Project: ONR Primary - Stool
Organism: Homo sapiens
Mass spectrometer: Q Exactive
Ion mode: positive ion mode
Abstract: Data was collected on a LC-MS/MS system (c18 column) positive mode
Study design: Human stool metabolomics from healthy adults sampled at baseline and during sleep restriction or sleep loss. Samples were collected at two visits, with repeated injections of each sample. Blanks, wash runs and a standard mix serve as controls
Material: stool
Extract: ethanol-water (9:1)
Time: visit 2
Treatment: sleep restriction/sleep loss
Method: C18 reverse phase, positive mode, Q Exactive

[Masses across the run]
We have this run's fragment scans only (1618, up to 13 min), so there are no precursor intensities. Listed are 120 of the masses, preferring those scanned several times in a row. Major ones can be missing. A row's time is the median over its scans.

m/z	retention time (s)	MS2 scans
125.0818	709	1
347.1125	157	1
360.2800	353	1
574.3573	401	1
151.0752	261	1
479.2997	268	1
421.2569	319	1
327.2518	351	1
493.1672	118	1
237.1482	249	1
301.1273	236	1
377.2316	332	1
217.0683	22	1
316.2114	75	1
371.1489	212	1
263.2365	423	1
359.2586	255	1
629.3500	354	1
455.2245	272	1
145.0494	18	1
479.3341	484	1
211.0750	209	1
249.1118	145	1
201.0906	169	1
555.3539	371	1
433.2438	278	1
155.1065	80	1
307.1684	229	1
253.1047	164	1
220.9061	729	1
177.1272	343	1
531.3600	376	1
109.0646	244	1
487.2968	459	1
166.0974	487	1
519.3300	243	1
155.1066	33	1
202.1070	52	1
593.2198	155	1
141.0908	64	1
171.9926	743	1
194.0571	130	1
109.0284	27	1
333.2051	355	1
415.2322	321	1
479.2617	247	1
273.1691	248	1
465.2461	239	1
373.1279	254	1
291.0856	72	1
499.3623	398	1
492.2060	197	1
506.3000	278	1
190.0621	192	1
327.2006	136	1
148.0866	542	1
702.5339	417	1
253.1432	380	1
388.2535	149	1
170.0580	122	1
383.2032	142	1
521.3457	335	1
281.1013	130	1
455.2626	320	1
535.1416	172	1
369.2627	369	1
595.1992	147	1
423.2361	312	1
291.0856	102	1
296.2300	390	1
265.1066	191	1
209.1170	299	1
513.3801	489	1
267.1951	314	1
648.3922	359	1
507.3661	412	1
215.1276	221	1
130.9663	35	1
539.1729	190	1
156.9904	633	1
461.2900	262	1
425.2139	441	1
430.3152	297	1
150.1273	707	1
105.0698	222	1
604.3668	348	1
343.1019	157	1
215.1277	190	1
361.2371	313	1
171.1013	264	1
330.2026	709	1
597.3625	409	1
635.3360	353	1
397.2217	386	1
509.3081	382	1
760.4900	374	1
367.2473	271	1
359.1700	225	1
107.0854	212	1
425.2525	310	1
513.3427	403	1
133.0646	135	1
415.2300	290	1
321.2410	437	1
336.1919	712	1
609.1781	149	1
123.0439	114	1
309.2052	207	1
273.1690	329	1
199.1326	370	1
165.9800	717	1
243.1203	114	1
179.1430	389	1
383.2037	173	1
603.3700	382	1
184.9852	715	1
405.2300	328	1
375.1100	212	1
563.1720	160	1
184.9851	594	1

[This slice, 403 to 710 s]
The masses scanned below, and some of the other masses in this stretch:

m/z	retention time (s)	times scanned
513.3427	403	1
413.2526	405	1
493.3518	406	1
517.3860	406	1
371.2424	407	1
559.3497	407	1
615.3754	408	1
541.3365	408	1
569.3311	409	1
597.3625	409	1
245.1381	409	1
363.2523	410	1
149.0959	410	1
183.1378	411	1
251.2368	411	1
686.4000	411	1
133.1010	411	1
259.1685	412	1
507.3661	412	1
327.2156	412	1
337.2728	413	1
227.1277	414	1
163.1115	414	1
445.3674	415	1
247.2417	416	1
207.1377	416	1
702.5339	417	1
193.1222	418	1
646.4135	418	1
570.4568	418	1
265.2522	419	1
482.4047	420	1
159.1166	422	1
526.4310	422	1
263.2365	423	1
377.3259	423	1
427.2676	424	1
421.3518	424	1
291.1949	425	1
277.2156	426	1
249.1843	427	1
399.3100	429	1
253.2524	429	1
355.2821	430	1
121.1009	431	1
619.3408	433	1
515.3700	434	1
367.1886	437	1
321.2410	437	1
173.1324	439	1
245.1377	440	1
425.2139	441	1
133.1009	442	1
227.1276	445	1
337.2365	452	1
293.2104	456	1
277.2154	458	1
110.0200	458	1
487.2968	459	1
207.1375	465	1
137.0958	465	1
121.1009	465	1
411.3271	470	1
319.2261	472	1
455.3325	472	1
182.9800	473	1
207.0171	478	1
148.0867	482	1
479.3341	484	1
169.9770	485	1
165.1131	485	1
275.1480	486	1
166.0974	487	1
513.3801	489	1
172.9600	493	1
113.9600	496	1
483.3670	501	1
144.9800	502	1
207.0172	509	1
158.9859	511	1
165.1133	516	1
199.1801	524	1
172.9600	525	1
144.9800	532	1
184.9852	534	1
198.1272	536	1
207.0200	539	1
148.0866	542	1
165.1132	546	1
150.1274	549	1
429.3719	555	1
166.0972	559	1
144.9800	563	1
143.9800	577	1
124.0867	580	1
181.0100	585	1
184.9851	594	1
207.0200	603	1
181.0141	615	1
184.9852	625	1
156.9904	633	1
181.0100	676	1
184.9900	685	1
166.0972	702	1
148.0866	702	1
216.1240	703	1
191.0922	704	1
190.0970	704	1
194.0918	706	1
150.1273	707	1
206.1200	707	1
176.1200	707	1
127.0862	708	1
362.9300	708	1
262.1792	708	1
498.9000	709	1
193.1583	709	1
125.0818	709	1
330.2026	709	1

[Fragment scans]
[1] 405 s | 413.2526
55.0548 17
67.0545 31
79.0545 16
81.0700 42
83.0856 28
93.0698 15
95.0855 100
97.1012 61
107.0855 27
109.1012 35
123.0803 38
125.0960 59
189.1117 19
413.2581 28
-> Tentative formulas, best first: C22H37O7+, score 0.85. Assuming C22H37O7+: fragments: 189.1117 C9H17O4+, 109.1012 C8H13+, 107.0855 C8H11+, 97.1012 C7H13+, 95.0855 C7H11+, 93.0698 C7H9+, 83.0856 C6H11+, 81.0700 C6H9+, 79.0545 C6H7+, 67.0545 C5H7+, 55.0548 C4H7+.

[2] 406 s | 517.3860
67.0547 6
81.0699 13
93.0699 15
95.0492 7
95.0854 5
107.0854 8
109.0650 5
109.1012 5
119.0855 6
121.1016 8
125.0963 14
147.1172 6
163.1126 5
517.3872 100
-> By mass alone: 147.1172 C11H15+, 119.0855 C9H11+, 109.1012 C8H13+, 109.0650 C7H9O+, 107.0854 C8H11+, 95.0854 C7H11+, 95.0492 C6H7O+, 93.0699 C7H9+, 81.0699 C6H9+, 67.0547 C5H7+.

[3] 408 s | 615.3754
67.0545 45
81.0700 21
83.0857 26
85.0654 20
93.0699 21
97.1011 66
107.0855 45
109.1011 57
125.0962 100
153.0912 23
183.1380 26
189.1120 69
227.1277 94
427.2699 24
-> Ion formula probably C32H55O11+. This ion alone may not settle the call. Estimated probability 0.51.
Peak formulas, by exact mass: 427.2699 C23H39O7+ loss of C9H16O4; 227.1277 C12H19O4+; 189.1120 C9H17O4+; 183.1380 C11H19O2+; 153.0912 C9H13O2+; 109.1011 C8H13+; 107.0855 C8H11+; 97.1011 C7H13+; 93.0699 C7H9+; 85.0654 C5H9O+; 83.0857 C6H11+; 81.0700 C6H9+; 67.0545 C5H7+

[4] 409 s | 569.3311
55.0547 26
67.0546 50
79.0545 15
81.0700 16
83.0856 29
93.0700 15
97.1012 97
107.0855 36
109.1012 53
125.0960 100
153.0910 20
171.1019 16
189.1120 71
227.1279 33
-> Precursor ion composition C30H49O10+; no structure assigned.
Peak formulas, by exact mass: 227.1279 C12H19O4+; 189.1120 C9H17O4+; 171.1019 C9H15O3+; 153.0910 C9H13O2+; 109.1012 C8H13+; 107.0855 C8H11+; 97.1012 C7H13+; 93.0700 C7H9+; 83.0856 C6H11+; 81.0700 C6H9+; 79.0545 C6H7+; 67.0546 C5H7+; 55.0547 C4H7+

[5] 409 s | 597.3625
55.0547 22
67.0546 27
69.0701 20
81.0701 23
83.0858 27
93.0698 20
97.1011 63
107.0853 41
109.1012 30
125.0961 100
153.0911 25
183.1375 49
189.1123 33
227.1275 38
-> Ion formula probably C32H53O10+. This spectrum alone may not be enough to confirm it. Estimated probability 0.66.
Peak formulas, by exact mass: 227.1275 C12H19O4+; 189.1123 C9H17O4+; 183.1375 C11H19O2+; 153.0911 C9H13O2+; 109.1012 C8H13+; 107.0853 C8H11+; 97.1011 C7H13+; 93.0698 C7H9+; 83.0858 C6H11+; 81.0701 C6H9+; 69.0701 C5H9+; 67.0546 C5H7+; 55.0547 C4H7+

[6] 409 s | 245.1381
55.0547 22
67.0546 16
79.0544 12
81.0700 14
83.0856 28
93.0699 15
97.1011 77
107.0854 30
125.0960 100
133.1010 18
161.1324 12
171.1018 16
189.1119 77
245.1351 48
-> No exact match. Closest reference: Diethyl 2-methyl-3-oxosuccinate, CCOC(=O)C(=O)C(C)C(=O)OCC ([M+H]+ 203.0914), shifted by +42.0470 (+C3H6). (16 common, 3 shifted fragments) Likely C12H20O5, observed as [M+H]+. Treat the relationship as a lead only.
Peak formulas, by exact mass: 189.1119 C9H17O4+ loss of C3H4O; 171.1018 C9H15O3+ loss of C3H6O2; 107.0854 C8H11+ loss of C4H10O5; 97.1011 C7H13+ loss of C5H8O5; 93.0699 C7H9+ loss of C5H12O5; 83.0856 C6H11+ loss of C6H10O5; 81.0700 C6H9+ loss of C6H12O5; 79.0544 C6H7+ loss of C6H14O5; 67.0546 C5H7+ loss of C7H14O5; 55.0547 C4H7+ loss of C8H14O5

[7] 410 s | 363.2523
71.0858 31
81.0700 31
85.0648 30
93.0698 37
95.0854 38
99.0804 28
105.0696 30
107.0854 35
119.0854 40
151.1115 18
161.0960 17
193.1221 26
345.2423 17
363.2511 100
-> The ion is C22H35O4+. Estimated probability 1.00.
Peak formulas, by exact mass: 363.2511 C22H35O4+ (precursor); 345.2423 C22H33O3+ loss of H2O; 193.1221 C12H17O2+ loss of C10H18O2; 161.0960 C11H13O+; 151.1115 C10H15O+; 119.0854 C9H11+; 107.0854 C8H11+; 105.0696 C8H9+; 99.0804 C6H11O+; 95.0854 C7H11+; 93.0698 C7H9+; 85.0648 C5H9O+; 81.0700 C6H9+; 71.0858 C5H11+

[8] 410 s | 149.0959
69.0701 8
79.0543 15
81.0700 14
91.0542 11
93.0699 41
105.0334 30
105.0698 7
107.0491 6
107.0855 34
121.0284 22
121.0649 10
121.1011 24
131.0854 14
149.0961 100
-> The ion is C10H13O+. Estimated probability 1.00.
Peak formulas, by exact mass: 149.0961 C10H13O+ (precursor); 131.0854 C10H11+ loss of H2O; 121.0649 C8H9O+ loss of C2H4; 107.0855 C8H11+ loss of C2H2O; 107.0491 C7H7O+ loss of C3H6; 105.0698 C8H9+ loss of C2H4O; 105.0334 C7H5O+ loss of C3H8; 93.0699 C7H9+ loss of C3H4O; 91.0542 C7H7+ loss of C3H6O; 81.0700 C6H9+ loss of C4H4O; 79.0543 C6H7+ loss of C4H6O; 69.0701 C5H9+ loss of C5H4O

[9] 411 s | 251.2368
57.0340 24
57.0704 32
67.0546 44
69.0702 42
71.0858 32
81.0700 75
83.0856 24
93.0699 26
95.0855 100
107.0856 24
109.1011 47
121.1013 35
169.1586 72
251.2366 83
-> The ion is C17H31O+. Estimated probability 1.00. Class: Organooxygen compounds.
Peak formulas, by exact mass: 251.2366 C17H31O+ (precursor); 169.1586 C11H21O+ loss of C6H10; 109.1011 C8H13+ loss of C9H18O; 107.0856 C8H11+ loss of C9H20O; 95.0855 C7H11+ loss of C10H20O; 93.0699 C7H9+ loss of C10H22O; 83.0856 C6H11+ loss of C11H20O; 81.0700 C6H9+ loss of C11H22O; 71.0858 C5H11+ loss of C12H20O; 69.0702 C5H9+ loss of C12H22O; 67.0546 C5H7+ loss of C12H24O; 57.0704 C4H9+ loss of C13H22O; 57.0340 C3H5O+ loss of C14H26

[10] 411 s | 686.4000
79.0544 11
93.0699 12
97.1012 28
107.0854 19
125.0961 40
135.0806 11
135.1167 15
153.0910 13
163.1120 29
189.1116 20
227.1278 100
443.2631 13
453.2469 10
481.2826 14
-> Tentative formulas, best first: C37H56N3O9+, score 0.23. By mass alone: 163.1120 C11H15O+, 153.0910 C9H13O2+, 135.1167 C10H15+, 107.0854 C8H11+, 97.1012 C7H13+, 93.0699 C7H9+, 79.0544 C6H7+.

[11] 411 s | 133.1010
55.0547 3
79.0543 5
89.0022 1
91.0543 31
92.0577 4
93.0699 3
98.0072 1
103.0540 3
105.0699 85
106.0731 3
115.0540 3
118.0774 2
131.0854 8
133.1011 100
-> The ion is C10H13+. Possibly formed in the source. Estimated probability 1.00.
Peak formulas, by exact mass: 105.0699 C8H9+ loss of C2H4; 93.0699 C7H9+ loss of C3H4; 91.0543 C7H7+ loss of C3H6; 79.0543 C6H7+ loss of C4H6

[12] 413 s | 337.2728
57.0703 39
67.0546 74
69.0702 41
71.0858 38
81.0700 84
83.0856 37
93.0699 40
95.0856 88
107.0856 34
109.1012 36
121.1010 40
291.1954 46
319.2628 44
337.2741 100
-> The ion is C21H37O3+. Estimated probability 1.00.
Peak formulas, by exact mass: 337.2741 C21H37O3+ (precursor); 319.2628 C21H35O2+ loss of H2O; 109.1012 C8H13+; 107.0856 C8H11+; 95.0856 C7H11+; 93.0699 C7H9+; 83.0856 C6H11+; 81.0700 C6H9+; 71.0858 C5H11+; 69.0702 C5H9+; 67.0546 C5H7+; 57.0703 C4H9+

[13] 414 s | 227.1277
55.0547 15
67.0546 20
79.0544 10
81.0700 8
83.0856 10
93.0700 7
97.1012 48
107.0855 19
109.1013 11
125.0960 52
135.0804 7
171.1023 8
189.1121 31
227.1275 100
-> The ion is C12H19O4+. Estimated probability 1.00.
Peak formulas, by exact mass: 227.1275 C12H19O4+ (precursor); 189.1121 C9H17O4+ loss of C3H2; 171.1023 C9H15O3+ loss of C3H4O; 109.1013 C8H13+ loss of C4H6O4; 107.0855 C8H11+ loss of C4H8O4; 97.1012 C7H13+ loss of C5H6O4; 93.0700 C7H9+ loss of C5H10O4; 83.0856 C6H11+ loss of C6H8O4; 81.0700 C6H9+ loss of C6H10O4; 79.0544 C6H7+ loss of C6H12O4; 67.0546 C5H7+ loss of C7H12O4; 55.0547 C4H7+ loss of C8H12O4

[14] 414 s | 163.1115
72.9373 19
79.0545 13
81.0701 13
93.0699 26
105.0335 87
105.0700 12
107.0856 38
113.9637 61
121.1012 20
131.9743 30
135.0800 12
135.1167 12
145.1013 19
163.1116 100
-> The ion is C11H15O+. Estimated probability 1.00.
Peak formulas, by exact mass: 163.1116 C11H15O+ (precursor); 145.1013 C11H13+ loss of H2O; 135.1167 C10H15+ loss of CO; 107.0856 C8H11+ loss of C3H4O; 105.0700 C8H9+ loss of C3H6O; 105.0335 C7H5O+ loss of C4H10; 93.0699 C7H9+ loss of C4H6O; 81.0701 C6H9+ loss of C5H6O; 79.0545 C6H7+ loss of C5H8O

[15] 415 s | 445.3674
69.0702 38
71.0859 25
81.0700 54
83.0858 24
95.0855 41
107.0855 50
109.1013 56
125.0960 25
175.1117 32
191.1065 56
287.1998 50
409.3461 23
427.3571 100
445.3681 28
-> Level 3: related to the [M+H]+ ion of Ergosterol peroxide, CC(C)C(C)C=CC(C)C1CCC2C1(C)CCC1C23C=CC2(CC(O)CCC12C)OO3, with +CH4 (+16.0313 Da). 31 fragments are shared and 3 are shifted. So [M+H]+ of C29H48O3. The formula is firmer than the structure.
Peak formulas, by exact mass: 445.3681 C29H49O3+ (precursor); 427.3571 C29H47O2+ loss of H2O; 409.3461 C29H45O+ loss of 2 H2O; 191.1065 C12H15O2+; 175.1117 C12H15O+; 109.1013 C8H13+; 107.0855 C8H11+; 95.0855 C7H11+; 83.0858 C6H11+; 81.0700 C6H9+; 71.0859 C5H11+; 69.0702 C5H9+

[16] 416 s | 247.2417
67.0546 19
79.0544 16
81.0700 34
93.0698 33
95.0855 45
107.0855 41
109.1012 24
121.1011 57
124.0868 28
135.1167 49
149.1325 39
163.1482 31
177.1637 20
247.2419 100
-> The ion is C18H31+. Estimated probability 1.00.
Peak formulas, by exact mass: 247.2419 C18H31+ (precursor); 177.1637 C13H21+ loss of C5H10; 163.1482 C12H19+ loss of C6H12; 149.1325 C11H17+ loss of C7H14; 135.1167 C10H15+ loss of C8H16; 109.1012 C8H13+ loss of C10H18; 107.0855 C8H11+ loss of C10H20; 95.0855 C7H11+ loss of C11H20; 93.0698 C7H9+ loss of C11H22; 81.0700 C6H9+ loss of C12H22; 79.0544 C6H7+ loss of C12H24; 67.0546 C5H7+ loss of C13H24

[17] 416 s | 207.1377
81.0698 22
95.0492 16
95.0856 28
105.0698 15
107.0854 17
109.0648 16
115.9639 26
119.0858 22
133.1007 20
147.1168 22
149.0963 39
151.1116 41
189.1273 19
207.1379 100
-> The ion is C13H19O2+. Estimated probability 0.98.
Peak formulas, by exact mass: 207.1379 C13H19O2+ (precursor); 189.1273 C13H17O+ loss of H2O; 151.1116 C10H15O+ loss of C3H4O; 149.0963 C10H13O+ loss of C3H6O; 147.1168 C11H15+ loss of C2H4O2; 119.0858 C9H11+ loss of C4H8O2; 109.0648 C7H9O+ loss of C6H10O; 107.0854 C8H11+ loss of C5H8O2; 105.0698 C8H9+ loss of C5H10O2; 95.0856 C7H11+ loss of C6H8O2; 95.0492 C6H7O+ loss of C7H12O; 81.0698 C6H9+ loss of C7H10O2

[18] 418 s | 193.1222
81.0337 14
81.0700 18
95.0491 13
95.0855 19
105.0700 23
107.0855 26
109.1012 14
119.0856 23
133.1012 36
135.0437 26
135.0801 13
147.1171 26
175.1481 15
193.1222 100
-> The ion is C12H17O2+. Estimated probability 1.00.
Peak formulas, by exact mass: 193.1222 C12H17O2+ (precursor); 147.1171 C11H15+ loss of CH2O2; 135.0437 C8H7O2+ loss of C4H10; 119.0856 C9H11+ loss of C3H6O2; 109.1012 C8H13+ loss of C4H4O2; 107.0855 C8H11+ loss of C4H6O2; 105.0700 C8H9+ loss of C4H8O2; 95.0855 C7H11+ loss of C5H6O2; 95.0491 C6H7O+ loss of C6H10O; 81.0700 C6H9+ loss of C6H8O2; 81.0337 C5H5O+ loss of C7H12O

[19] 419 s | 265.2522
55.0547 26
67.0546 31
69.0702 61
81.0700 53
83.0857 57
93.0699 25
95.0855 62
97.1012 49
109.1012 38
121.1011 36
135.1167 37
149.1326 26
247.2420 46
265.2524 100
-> Lipid FA 18:1 (C18H34O2, [M+H-H2O]+), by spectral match. Double-bond position and branching are not determined. (fatty acid).
Peak formulas, by exact mass: 265.2524 C18H33O+ (precursor); 247.2420 C18H31+ loss of H2O; 149.1326 C11H17+ loss of C7H16O; 135.1167 C10H15+ loss of C8H18O; 109.1012 C8H13+ loss of C10H20O; 97.1012 C7H13+ loss of C11H20O; 95.0855 C7H11+ loss of C11H22O; 93.0699 C7H9+ loss of C11H24O; 83.0857 C6H11+ loss of C12H22O; 81.0700 C6H9+ loss of C12H24O; 69.0702 C5H9+ loss of C13H24O; 67.0546 C5H7+ loss of C13H26O; 55.0547 C4H7+

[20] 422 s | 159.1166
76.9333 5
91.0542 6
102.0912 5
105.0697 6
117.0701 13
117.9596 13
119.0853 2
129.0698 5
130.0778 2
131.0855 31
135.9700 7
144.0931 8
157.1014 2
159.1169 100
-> The ion is C12H15+. Estimated probability 1.00.
Peak formulas, by exact mass: 159.1169 C12H15+ (precursor); 144.0931 C11H12+•; 131.0855 C10H11+ loss of C2H4; 129.0698 C10H9+ loss of C2H6; 119.0853 C9H11+ loss of C3H4; 117.0701 C9H9+ loss of C3H6; 105.0697 C8H9+ loss of C4H6; 91.0542 C7H7+ loss of C5H8

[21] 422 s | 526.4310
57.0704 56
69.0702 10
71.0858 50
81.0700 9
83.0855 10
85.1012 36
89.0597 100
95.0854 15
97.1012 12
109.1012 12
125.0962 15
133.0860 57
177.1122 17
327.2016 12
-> C27H60NO8+; most likely C27H56O8 as [M+NH4]+. No structure assigned. Estimated probability 0.95. Class: Organooxygen compounds.
Peak formulas, by exact mass: 327.2016 C14H31O8+ loss of C13H29N; 109.1012 C8H13+; 97.1012 C7H13+; 95.0854 C7H11+; 85.1012 C6H13+; 83.0855 C6H11+; 81.0700 C6H9+; 71.0858 C5H11+; 69.0702 C5H9+; 57.0704 C4H9+

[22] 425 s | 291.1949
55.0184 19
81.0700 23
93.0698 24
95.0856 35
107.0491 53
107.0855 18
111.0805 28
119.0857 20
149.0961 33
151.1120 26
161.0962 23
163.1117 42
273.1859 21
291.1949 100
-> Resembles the [M+H-H2O]+ spectrum of FA 18:3;O2 (m/z 293.2111); the precursor differs by -H2. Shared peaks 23, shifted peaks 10. Ion formula C18H27O3+. The scaffold is a hypothesis.
Peak formulas, by exact mass: 291.1949 C18H27O3+ (precursor); 163.1117 C11H15O+ loss of C7H12O2; 161.0962 C11H13O+ loss of C7H14O2; 151.1120 C10H15O+ loss of C8H12O2; 149.0961 C10H13O+ loss of C8H14O2; 119.0857 C9H11+ loss of C9H16O3; 111.0805 C7H11O+ loss of C11H16O2; 107.0855 C8H11+ loss of C10H16O3; 107.0491 C7H7O+ loss of C11H20O2; 95.0856 C7H11+ loss of C11H16O3; 93.0698 C7H9+ loss of C11H18O3; 81.0700 C6H9+; 55.0184 C3H3O+

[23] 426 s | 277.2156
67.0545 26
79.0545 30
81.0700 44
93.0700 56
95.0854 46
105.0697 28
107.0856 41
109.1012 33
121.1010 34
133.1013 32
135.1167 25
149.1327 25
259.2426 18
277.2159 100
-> The ion is C18H29O2+. Estimated probability 1.00.
Peak formulas, by exact mass: 277.2159 C18H29O2+ (precursor); 149.1327 C11H17+ loss of C7H12O2; 135.1167 C10H15+ loss of C8H14O2; 109.1012 C8H13+ loss of C10H16O2; 107.0856 C8H11+ loss of C10H18O2; 105.0697 C8H9+ loss of C10H20O2; 95.0854 C7H11+ loss of C11H18O2; 93.0700 C7H9+ loss of C11H20O2; 81.0700 C6H9+ loss of C12H20O2; 79.0545 C6H7+ loss of C12H22O2; 67.0545 C5H7+

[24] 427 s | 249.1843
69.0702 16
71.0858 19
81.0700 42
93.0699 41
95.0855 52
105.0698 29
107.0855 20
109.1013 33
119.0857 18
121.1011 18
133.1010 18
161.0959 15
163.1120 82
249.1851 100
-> The ion is C16H25O2+. Estimated probability 1.00.
Peak formulas, by exact mass: 249.1851 C16H25O2+ (precursor); 163.1120 C11H15O+ loss of C5H10O; 161.0959 C11H13O+ loss of C5H12O; 119.0857 C9H11+ loss of C7H14O2; 109.1013 C8H13+ loss of C8H12O2; 107.0855 C8H11+ loss of C8H14O2; 105.0698 C8H9+ loss of C8H16O2; 95.0855 C7H11+ loss of C9H14O2; 93.0699 C7H9+ loss of C9H16O2; 81.0700 C6H9+ loss of C10H16O2; 71.0858 C5H11+ loss of C11H14O2; 69.0702 C5H9+ loss of C11H16O2

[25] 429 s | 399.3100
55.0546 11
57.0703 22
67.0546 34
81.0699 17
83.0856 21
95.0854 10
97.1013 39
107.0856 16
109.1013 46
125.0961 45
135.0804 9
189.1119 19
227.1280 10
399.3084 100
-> Ion formula probably C23H43O5+. This ion alone may not settle the call. Estimated probability 0.67.
Peak formulas, by exact mass: 399.3084 C23H43O5+ (precursor); 227.1280 C12H19O4+ loss of C11H24O; 189.1119 C9H17O4+; 109.1013 C8H13+; 107.0856 C8H11+; 97.1013 C7H13+; 95.0854 C7H11+; 83.0856 C6H11+; 81.0699 C6H9+; 67.0546 C5H7+; 57.0703 C4H9+; 55.0546 C4H7+

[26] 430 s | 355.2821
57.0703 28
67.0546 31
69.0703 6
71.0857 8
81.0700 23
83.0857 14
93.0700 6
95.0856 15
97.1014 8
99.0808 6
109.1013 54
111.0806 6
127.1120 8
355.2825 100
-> The ion is C21H39O4+. Estimated probability 1.00.
Peak formulas, by exact mass: 355.2825 C21H39O4+ (precursor); 127.1120 C8H15O+; 111.0806 C7H11O+; 109.1013 C8H13+; 99.0808 C6H11O+; 97.1014 C7H13+; 95.0856 C7H11+; 93.0700 C7H9+; 83.0857 C6H11+; 81.0700 C6H9+; 71.0857 C5H11+; 69.0703 C5H9+; 67.0546 C5H7+; 57.0703 C4H9+

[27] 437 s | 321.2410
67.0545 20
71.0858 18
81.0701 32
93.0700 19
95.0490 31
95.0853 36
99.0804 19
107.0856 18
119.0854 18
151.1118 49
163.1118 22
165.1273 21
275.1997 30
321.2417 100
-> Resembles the [M+H-H2O]+ spectrum of FA 18:3;O2 (m/z 293.2111); the precursor differs by +C2H4. 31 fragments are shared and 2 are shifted. That gives C20H33O3+. The formula is firmer than the structure.
Peak formulas, by exact mass: 321.2417 C20H33O3+ (precursor); 275.1997 C18H27O2+ loss of C2H6O; 165.1273 C11H17O+ loss of C9H16O2; 163.1118 C11H15O+ loss of C9H18O2; 151.1118 C10H15O+ loss of C10H18O2; 119.0854 C9H11+; 107.0856 C8H11+; 99.0804 C6H11O+; 95.0853 C7H11+; 95.0490 C6H7O+; 93.0700 C7H9+; 81.0701 C6H9+; 71.0858 C5H11+; 67.0545 C5H7+

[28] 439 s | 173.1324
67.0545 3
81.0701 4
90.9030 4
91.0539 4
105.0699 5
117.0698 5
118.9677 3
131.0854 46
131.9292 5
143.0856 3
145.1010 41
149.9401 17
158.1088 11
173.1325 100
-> The ion is C13H17+. Estimated probability 0.99.
Peak formulas, by exact mass: 173.1325 C13H17+ (precursor); 158.1088 C12H14+•; 145.1010 C11H13+ loss of C2H4; 143.0856 C11H11+ loss of C2H6; 131.0854 C10H11+ loss of C3H6; 117.0698 C9H9+ loss of C4H8; 105.0699 C8H9+ loss of C5H8; 91.0539 C7H7+ loss of C6H10; 81.0701 C6H9+ loss of C7H8; 67.0545 C5H7+ loss of C8H10

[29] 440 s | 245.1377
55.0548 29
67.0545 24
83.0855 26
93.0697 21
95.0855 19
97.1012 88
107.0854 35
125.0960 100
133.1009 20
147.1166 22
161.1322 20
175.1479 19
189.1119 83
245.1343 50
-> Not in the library, but it fragments like Diethyl 2-methyl-3-oxosuccinate (CCOC(=O)C(=O)C(C)C(=O)OCC) offset by +42.0470 = +C3H6. (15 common, 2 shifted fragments) Ion C12H21O5+, neutral C12H20O5. Treat the relationship as a lead only.
Peak formulas, by exact mass: 189.1119 C9H17O4+ loss of C3H4O; 107.0854 C8H11+ loss of C4H10O5; 97.1012 C7H13+ loss of C5H8O5; 93.0697 C7H9+ loss of C5H12O5; 83.0855 C6H11+ loss of C6H10O5; 67.0545 C5H7+ loss of C7H14O5; 55.0548 C4H7+ loss of C8H14O5

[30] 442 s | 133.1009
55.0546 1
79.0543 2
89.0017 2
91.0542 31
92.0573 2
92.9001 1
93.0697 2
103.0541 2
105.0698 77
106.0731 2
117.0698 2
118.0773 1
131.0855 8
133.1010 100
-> The ion is C10H13+. Estimated probability 1.00.
Peak formulas, by exact mass: 105.0698 C8H9+ loss of C2H4; 91.0542 C7H7+ loss of C3H6

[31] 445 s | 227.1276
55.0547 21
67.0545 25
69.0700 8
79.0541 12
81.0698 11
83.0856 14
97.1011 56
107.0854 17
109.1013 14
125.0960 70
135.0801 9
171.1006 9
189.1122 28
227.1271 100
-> The ion is C12H19O4+. Estimated probability 1.00.
Peak formulas, by exact mass: 227.1271 C12H19O4+ (precursor); 189.1122 C9H17O4+ loss of C3H2; 171.1006 C9H15O3+ loss of C3H4O; 109.1013 C8H13+ loss of C4H6O4; 107.0854 C8H11+ loss of C4H8O4; 97.1011 C7H13+ loss of C5H6O4; 83.0856 C6H11+ loss of C6H8O4; 81.0698 C6H9+ loss of C6H10O4; 79.0541 C6H7+ loss of C6H12O4; 69.0700 C5H9+ loss of C7H10O4; 67.0545 C5H7+ loss of C7H12O4; 55.0547 C4H7+ loss of C8H12O4

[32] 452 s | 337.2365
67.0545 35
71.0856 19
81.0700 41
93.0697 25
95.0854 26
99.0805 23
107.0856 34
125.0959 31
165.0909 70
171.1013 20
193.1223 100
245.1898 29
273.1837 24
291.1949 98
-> The ion is C20H33O4+. Estimated probability 1.00.
Peak formulas, by exact mass: 291.1949 C18H27O3+ loss of C2H6O; 245.1898 C17H25O+ loss of C3H8O3; 193.1223 C12H17O2+ loss of C8H16O2; 171.1013 C9H15O3+ loss of C11H18O; 165.0909 C10H13O2+ loss of C10H20O2; 107.0856 C8H11+; 99.0805 C6H11O+; 95.0854 C7H11+; 93.0697 C7H9+; 81.0700 C6H9+; 71.0856 C5H11+; 67.0545 C5H7+

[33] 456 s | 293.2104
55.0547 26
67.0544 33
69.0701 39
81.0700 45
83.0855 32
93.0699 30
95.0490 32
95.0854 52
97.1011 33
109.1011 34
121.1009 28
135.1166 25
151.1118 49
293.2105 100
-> The ion is C18H29O3+. Estimated probability 1.00.
Peak formulas, by exact mass: 293.2105 C18H29O3+ (precursor); 151.1118 C10H15O+ loss of C8H14O2; 135.1166 C10H15+ loss of C8H14O3; 109.1011 C8H13+ loss of C10H16O3; 97.1011 C7H13+ loss of C11H16O3; 95.0854 C7H11+ loss of C11H18O3; 95.0490 C6H7O+ loss of C12H22O2; 93.0699 C7H9+; 83.0855 C6H11+; 81.0700 C6H9+; 69.0701 C5H9+; 67.0544 C5H7+; 55.0547 C4H7+

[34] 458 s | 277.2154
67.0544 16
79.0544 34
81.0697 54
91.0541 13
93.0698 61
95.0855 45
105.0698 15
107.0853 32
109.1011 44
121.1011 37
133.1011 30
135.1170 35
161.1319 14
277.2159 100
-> The ion is C18H29O2+. Estimated probability 1.00.
Peak formulas, by exact mass: 277.2159 C18H29O2+ (precursor); 161.1319 C12H17+ loss of C6H12O2; 135.1170 C10H15+ loss of C8H14O2; 109.1011 C8H13+ loss of C10H16O2; 107.0853 C8H11+ loss of C10H18O2; 105.0698 C8H9+ loss of C10H20O2; 95.0855 C7H11+ loss of C11H18O2; 93.0698 C7H9+ loss of C11H20O2; 91.0541 C7H7+ loss of C11H22O2; 81.0697 C6H9+ loss of C12H20O2; 79.0544 C6H7+ loss of C12H22O2; 67.0544 C5H7+

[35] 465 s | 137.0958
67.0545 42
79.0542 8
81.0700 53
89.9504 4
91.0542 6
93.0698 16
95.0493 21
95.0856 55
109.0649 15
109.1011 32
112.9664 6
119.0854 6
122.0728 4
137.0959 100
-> The ion is C9H13O+. Estimated probability 1.00.
Structure candidates for C9H12O [M+H]+, most likely first: 4-Ethyl-2-methylphenol, CCc1ccc(O)c(C)c1 0.05; 2-Ethyl-6-methylphenol, CCc1cccc(C)c1O 0.04; Cc1ccc(C(C)O)cc1 0.04; 2-Ethyl-4-methylphenol, CCc1cc(C)ccc1O 0.03; not listed 0.84
Peak formulas, by exact mass: 137.0959 C9H13O+ (precursor); 119.0854 C9H11+ loss of H2O; 109.1011 C8H13+ loss of CO; 109.0649 C7H9O+ loss of C2H4; 95.0856 C7H11+ loss of C2H2O; 95.0493 C6H7O+ loss of C3H6; 93.0698 C7H9+ loss of C2H4O; 91.0542 C7H7+ loss of C2H6O; 81.0700 C6H9+ loss of C3H4O; 79.0542 C6H7+ loss of C3H6O; 67.0545 C5H7+ loss of C4H6O

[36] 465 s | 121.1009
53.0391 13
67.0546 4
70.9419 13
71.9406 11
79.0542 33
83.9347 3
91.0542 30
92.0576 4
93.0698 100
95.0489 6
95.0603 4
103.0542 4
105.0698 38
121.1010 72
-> The ion is C9H13+. Estimated probability 1.00.
Peak formulas, by exact mass: 105.0698 C8H9+ loss of CH4; 93.0698 C7H9+ loss of C2H4; 91.0542 C7H7+ loss of C2H6; 79.0542 C6H7+ loss of C3H6; 53.0391 C4H5+ loss of C5H8

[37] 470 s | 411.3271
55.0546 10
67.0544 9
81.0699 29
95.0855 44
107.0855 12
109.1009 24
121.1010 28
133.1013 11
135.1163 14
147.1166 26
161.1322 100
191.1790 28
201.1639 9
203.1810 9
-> Ion formula probably C28H43O2+. Estimated probability 0.50.
Peak formulas, by exact mass: 201.1639 C15H21+; 191.1790 C14H23+; 161.1322 C12H17+; 147.1166 C11H15+; 135.1163 C10H15+; 109.1009 C8H13+; 107.0855 C8H11+; 95.0855 C7H11+; 81.0699 C6H9+; 67.0544 C5H7+; 55.0546 C4H7+

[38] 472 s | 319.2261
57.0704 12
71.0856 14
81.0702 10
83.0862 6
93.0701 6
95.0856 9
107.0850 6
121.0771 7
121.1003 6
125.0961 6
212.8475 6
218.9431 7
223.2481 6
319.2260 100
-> The ion is C20H31O3+. Estimated probability 0.99.
Peak formulas, by exact mass: 319.2260 C20H31O3+ (precursor); 107.0850 C8H11+; 95.0856 C7H11+; 93.0701 C7H9+; 83.0862 C6H11+; 81.0702 C6H9+; 71.0856 C5H11+; 57.0704 C4H9+

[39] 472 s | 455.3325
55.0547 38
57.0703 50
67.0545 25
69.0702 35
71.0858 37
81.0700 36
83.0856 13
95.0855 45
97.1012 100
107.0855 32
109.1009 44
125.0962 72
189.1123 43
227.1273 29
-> By mass alone: 109.1009 C8H13+, 107.0855 C8H11+, 97.1012 C7H13+, 95.0855 C7H11+, 83.0856 C6H11+, 81.0700 C6H9+, 71.0858 C5H11+, 69.0702 C5H9+, 67.0545 C5H7+, 57.0703 C4H9+, 55.0547 C4H7+.

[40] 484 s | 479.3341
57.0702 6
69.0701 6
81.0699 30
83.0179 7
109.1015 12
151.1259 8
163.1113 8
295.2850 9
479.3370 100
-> By mass alone: 163.1113 C11H15O+, 109.1015 C8H13+, 81.0699 C6H9+, 69.0701 C5H9+, 57.0702 C4H9+.

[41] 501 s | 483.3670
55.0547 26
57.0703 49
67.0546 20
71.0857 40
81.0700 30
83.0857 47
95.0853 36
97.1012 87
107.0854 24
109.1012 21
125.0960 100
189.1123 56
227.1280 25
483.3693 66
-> Ion formula probably C28H51O6+. This ion alone may not settle the call. Estimated probability 0.74.
Peak formulas, by exact mass: 483.3693 C28H51O6+ (precursor); 227.1280 C12H19O4+; 189.1123 C9H17O4+; 109.1012 C8H13+; 107.0854 C8H11+; 97.1012 C7H13+; 95.0853 C7H11+; 83.0857 C6H11+; 81.0700 C6H9+; 71.0857 C5H11+; 67.0546 C5H7+; 57.0703 C4H9+; 55.0547 C4H7+

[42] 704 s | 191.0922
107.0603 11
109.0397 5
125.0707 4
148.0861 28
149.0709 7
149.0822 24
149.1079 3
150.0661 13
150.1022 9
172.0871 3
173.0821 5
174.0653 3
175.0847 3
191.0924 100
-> The ion is C9H11N4O+. Estimated probability 1.00.
Peak formulas, by exact mass: 191.0924 C9H11N4O+ (precursor); 174.0653 C9H8N3O+ loss of NH3; 173.0821 C9H9N4+ loss of H2O; 150.0661 C7H8N3O+ loss of C2H3N; 149.0822 C7H9N4+ loss of C2H2O; 149.0709 C8H9N2O+ loss of CH2N2; 148.0861 C8H10N3+ loss of HNCO; 125.0707 C6H9N2O+ loss of C3H2N2; 109.0397 C5H5N2O+ loss of C4H6N2; 107.0603 C6H7N2+ loss of C3H4N2O

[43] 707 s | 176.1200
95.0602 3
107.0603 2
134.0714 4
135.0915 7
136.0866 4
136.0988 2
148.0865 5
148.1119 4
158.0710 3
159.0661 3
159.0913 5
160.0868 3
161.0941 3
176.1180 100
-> The ion is C10H14N3+. Estimated probability 0.92.
Peak formulas, by exact mass: 176.1180 C10H14N3+ (precursor); 161.0941 C9H11N3+•; 160.0868 C9H10N3+ loss of CH4; 159.0913 C10H11N2+ loss of NH3; 148.0865 C8H10N3+ loss of C2H4; 136.0988 C8H12N2+•; 136.0866 C7H10N3+ loss of C3H4; 134.0714 C7H8N3+ loss of C3H6; 107.0603 C6H7N2+ loss of C4H7N; 95.0602 C5H7N2+ loss of C5H7N

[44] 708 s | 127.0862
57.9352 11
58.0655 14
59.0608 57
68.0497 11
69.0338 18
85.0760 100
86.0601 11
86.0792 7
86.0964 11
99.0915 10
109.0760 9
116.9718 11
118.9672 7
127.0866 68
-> The ion is C6H11N2O+. Estimated probability 1.00.
Peak formulas, by exact mass: 127.0866 C6H11N2O+ (precursor); 109.0760 C6H9N2+ loss of H2O; 99.0915 C5H11N2+ loss of CO; 86.0601 C4H8NO+ loss of C2H3N; 85.0760 C4H9N2+ loss of C2H2O; 69.0338 C4H5O+ loss of C2H6N2; 68.0497 C4H6N+ loss of C2H5NO; 59.0608 C2H7N2+ loss of C4H4O; 58.0655 C3H8N+ loss of C3H3NO

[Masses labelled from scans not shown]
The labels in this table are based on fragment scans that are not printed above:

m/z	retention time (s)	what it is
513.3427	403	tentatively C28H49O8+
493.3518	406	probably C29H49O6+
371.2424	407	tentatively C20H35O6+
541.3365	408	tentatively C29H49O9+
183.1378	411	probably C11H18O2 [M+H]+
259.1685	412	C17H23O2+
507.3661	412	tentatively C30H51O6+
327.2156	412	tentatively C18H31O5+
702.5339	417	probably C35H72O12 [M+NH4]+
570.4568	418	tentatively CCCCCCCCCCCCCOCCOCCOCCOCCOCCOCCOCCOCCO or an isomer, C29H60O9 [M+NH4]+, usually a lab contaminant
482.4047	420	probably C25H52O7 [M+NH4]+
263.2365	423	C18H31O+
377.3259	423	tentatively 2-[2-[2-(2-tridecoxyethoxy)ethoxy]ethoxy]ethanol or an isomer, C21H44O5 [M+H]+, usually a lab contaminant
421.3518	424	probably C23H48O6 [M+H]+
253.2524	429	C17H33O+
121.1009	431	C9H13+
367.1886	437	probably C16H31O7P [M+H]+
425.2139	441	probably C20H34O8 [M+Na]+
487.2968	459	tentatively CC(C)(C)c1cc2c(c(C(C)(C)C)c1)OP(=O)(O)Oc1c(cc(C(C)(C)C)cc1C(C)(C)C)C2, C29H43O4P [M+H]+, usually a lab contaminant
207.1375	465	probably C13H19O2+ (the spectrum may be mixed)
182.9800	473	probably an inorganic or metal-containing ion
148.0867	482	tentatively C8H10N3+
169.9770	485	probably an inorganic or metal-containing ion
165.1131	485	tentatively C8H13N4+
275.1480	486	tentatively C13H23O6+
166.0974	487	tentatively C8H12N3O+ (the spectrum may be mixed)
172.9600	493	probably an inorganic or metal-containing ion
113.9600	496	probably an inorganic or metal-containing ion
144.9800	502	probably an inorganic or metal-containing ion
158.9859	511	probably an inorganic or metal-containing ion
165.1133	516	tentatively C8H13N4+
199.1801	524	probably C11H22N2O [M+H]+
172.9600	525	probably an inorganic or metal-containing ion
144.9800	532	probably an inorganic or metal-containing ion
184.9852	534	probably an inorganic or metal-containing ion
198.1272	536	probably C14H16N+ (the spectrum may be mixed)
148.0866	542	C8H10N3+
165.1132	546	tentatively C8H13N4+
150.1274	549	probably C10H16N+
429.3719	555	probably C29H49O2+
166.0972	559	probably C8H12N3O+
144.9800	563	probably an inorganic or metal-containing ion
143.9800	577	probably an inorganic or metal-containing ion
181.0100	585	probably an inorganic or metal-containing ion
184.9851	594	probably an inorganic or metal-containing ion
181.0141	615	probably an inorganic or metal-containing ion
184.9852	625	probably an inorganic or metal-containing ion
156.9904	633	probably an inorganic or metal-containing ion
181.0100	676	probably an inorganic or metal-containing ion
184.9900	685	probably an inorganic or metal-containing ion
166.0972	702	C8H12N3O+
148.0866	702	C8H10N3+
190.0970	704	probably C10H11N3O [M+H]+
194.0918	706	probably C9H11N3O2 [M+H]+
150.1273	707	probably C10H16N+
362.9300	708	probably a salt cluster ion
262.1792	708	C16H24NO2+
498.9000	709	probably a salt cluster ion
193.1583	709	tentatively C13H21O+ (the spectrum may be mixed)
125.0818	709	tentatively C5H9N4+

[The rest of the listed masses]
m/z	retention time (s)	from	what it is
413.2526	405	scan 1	unknown
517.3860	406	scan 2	unknown
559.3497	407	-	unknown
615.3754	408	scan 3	tentatively C32H55O11+
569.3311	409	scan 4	C30H49O10+
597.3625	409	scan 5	tentatively C32H53O10+
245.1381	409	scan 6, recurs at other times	probably C12H20O5 [M+H]+ (perhaps background, or a peak's tail)
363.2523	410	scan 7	C22H35O4+
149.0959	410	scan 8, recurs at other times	C10H13O+ (perhaps background, or a peak's tail)
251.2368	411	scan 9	C17H31O+
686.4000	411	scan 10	unknown
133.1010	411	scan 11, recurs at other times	C10H13+ (perhaps background, or a peak's tail)
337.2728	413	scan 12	C21H37O3+
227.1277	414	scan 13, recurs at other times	C12H19O4+ (perhaps background, or a peak's tail)
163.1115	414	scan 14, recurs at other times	C11H15O+ (perhaps background, or a peak's tail)
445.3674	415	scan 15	probably C29H48O3 [M+H]+
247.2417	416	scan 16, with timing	probably [M+H-2H2O]+ of the molecule that gives 265.2522 (putatively FA 18:1)
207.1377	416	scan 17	C13H19O2+
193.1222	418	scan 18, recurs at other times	C12H17O2+ (perhaps background, or a peak's tail)
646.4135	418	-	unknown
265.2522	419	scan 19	putatively FA 18:1, C18H34O2 [M+H-H2O]+
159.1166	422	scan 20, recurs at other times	C12H15+ (perhaps background, or a peak's tail)
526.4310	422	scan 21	probably C27H56O8 [M+NH4]+
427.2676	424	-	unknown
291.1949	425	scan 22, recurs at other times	C18H27O3+ (perhaps background, or a peak's tail)
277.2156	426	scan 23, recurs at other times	C18H29O2+ (perhaps background, or a peak's tail)
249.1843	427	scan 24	C16H25O2+
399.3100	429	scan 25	tentatively C23H43O5+
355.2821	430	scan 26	C21H39O4+
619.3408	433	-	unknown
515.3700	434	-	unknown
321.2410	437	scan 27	C20H33O3+
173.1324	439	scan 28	C13H17+
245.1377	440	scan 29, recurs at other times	C12H21O5+ (perhaps background, or a peak's tail)
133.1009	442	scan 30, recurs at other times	C10H13+ (perhaps background, or a peak's tail)
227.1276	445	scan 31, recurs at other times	C12H19O4+ (perhaps background, or a peak's tail)
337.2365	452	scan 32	C20H33O4+
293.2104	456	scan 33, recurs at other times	C18H29O3+ (perhaps background, or a peak's tail)
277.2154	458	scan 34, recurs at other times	C18H29O2+ (perhaps background, or a peak's tail)
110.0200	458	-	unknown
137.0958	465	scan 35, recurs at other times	C9H13O+ (perhaps background, or a peak's tail)
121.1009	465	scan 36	C9H13+
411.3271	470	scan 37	tentatively C28H43O2+
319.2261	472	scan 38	C20H31O3+
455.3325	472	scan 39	unknown
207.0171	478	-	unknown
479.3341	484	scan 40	unknown
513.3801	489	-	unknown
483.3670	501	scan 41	tentatively C28H51O6+
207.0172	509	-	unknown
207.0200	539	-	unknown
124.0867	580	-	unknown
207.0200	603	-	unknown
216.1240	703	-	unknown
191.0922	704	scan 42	C9H11N4O+
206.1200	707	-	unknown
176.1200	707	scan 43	C10H14N3+
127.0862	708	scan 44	C6H11N2O+
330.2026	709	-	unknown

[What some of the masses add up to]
- At 419 s, 2 masses probably come from one molecule, putatively FA 18:1 (C18H34O2): 265.2522 [M+H-H2O]+ and 247.2417 [M+H-2H2O]+.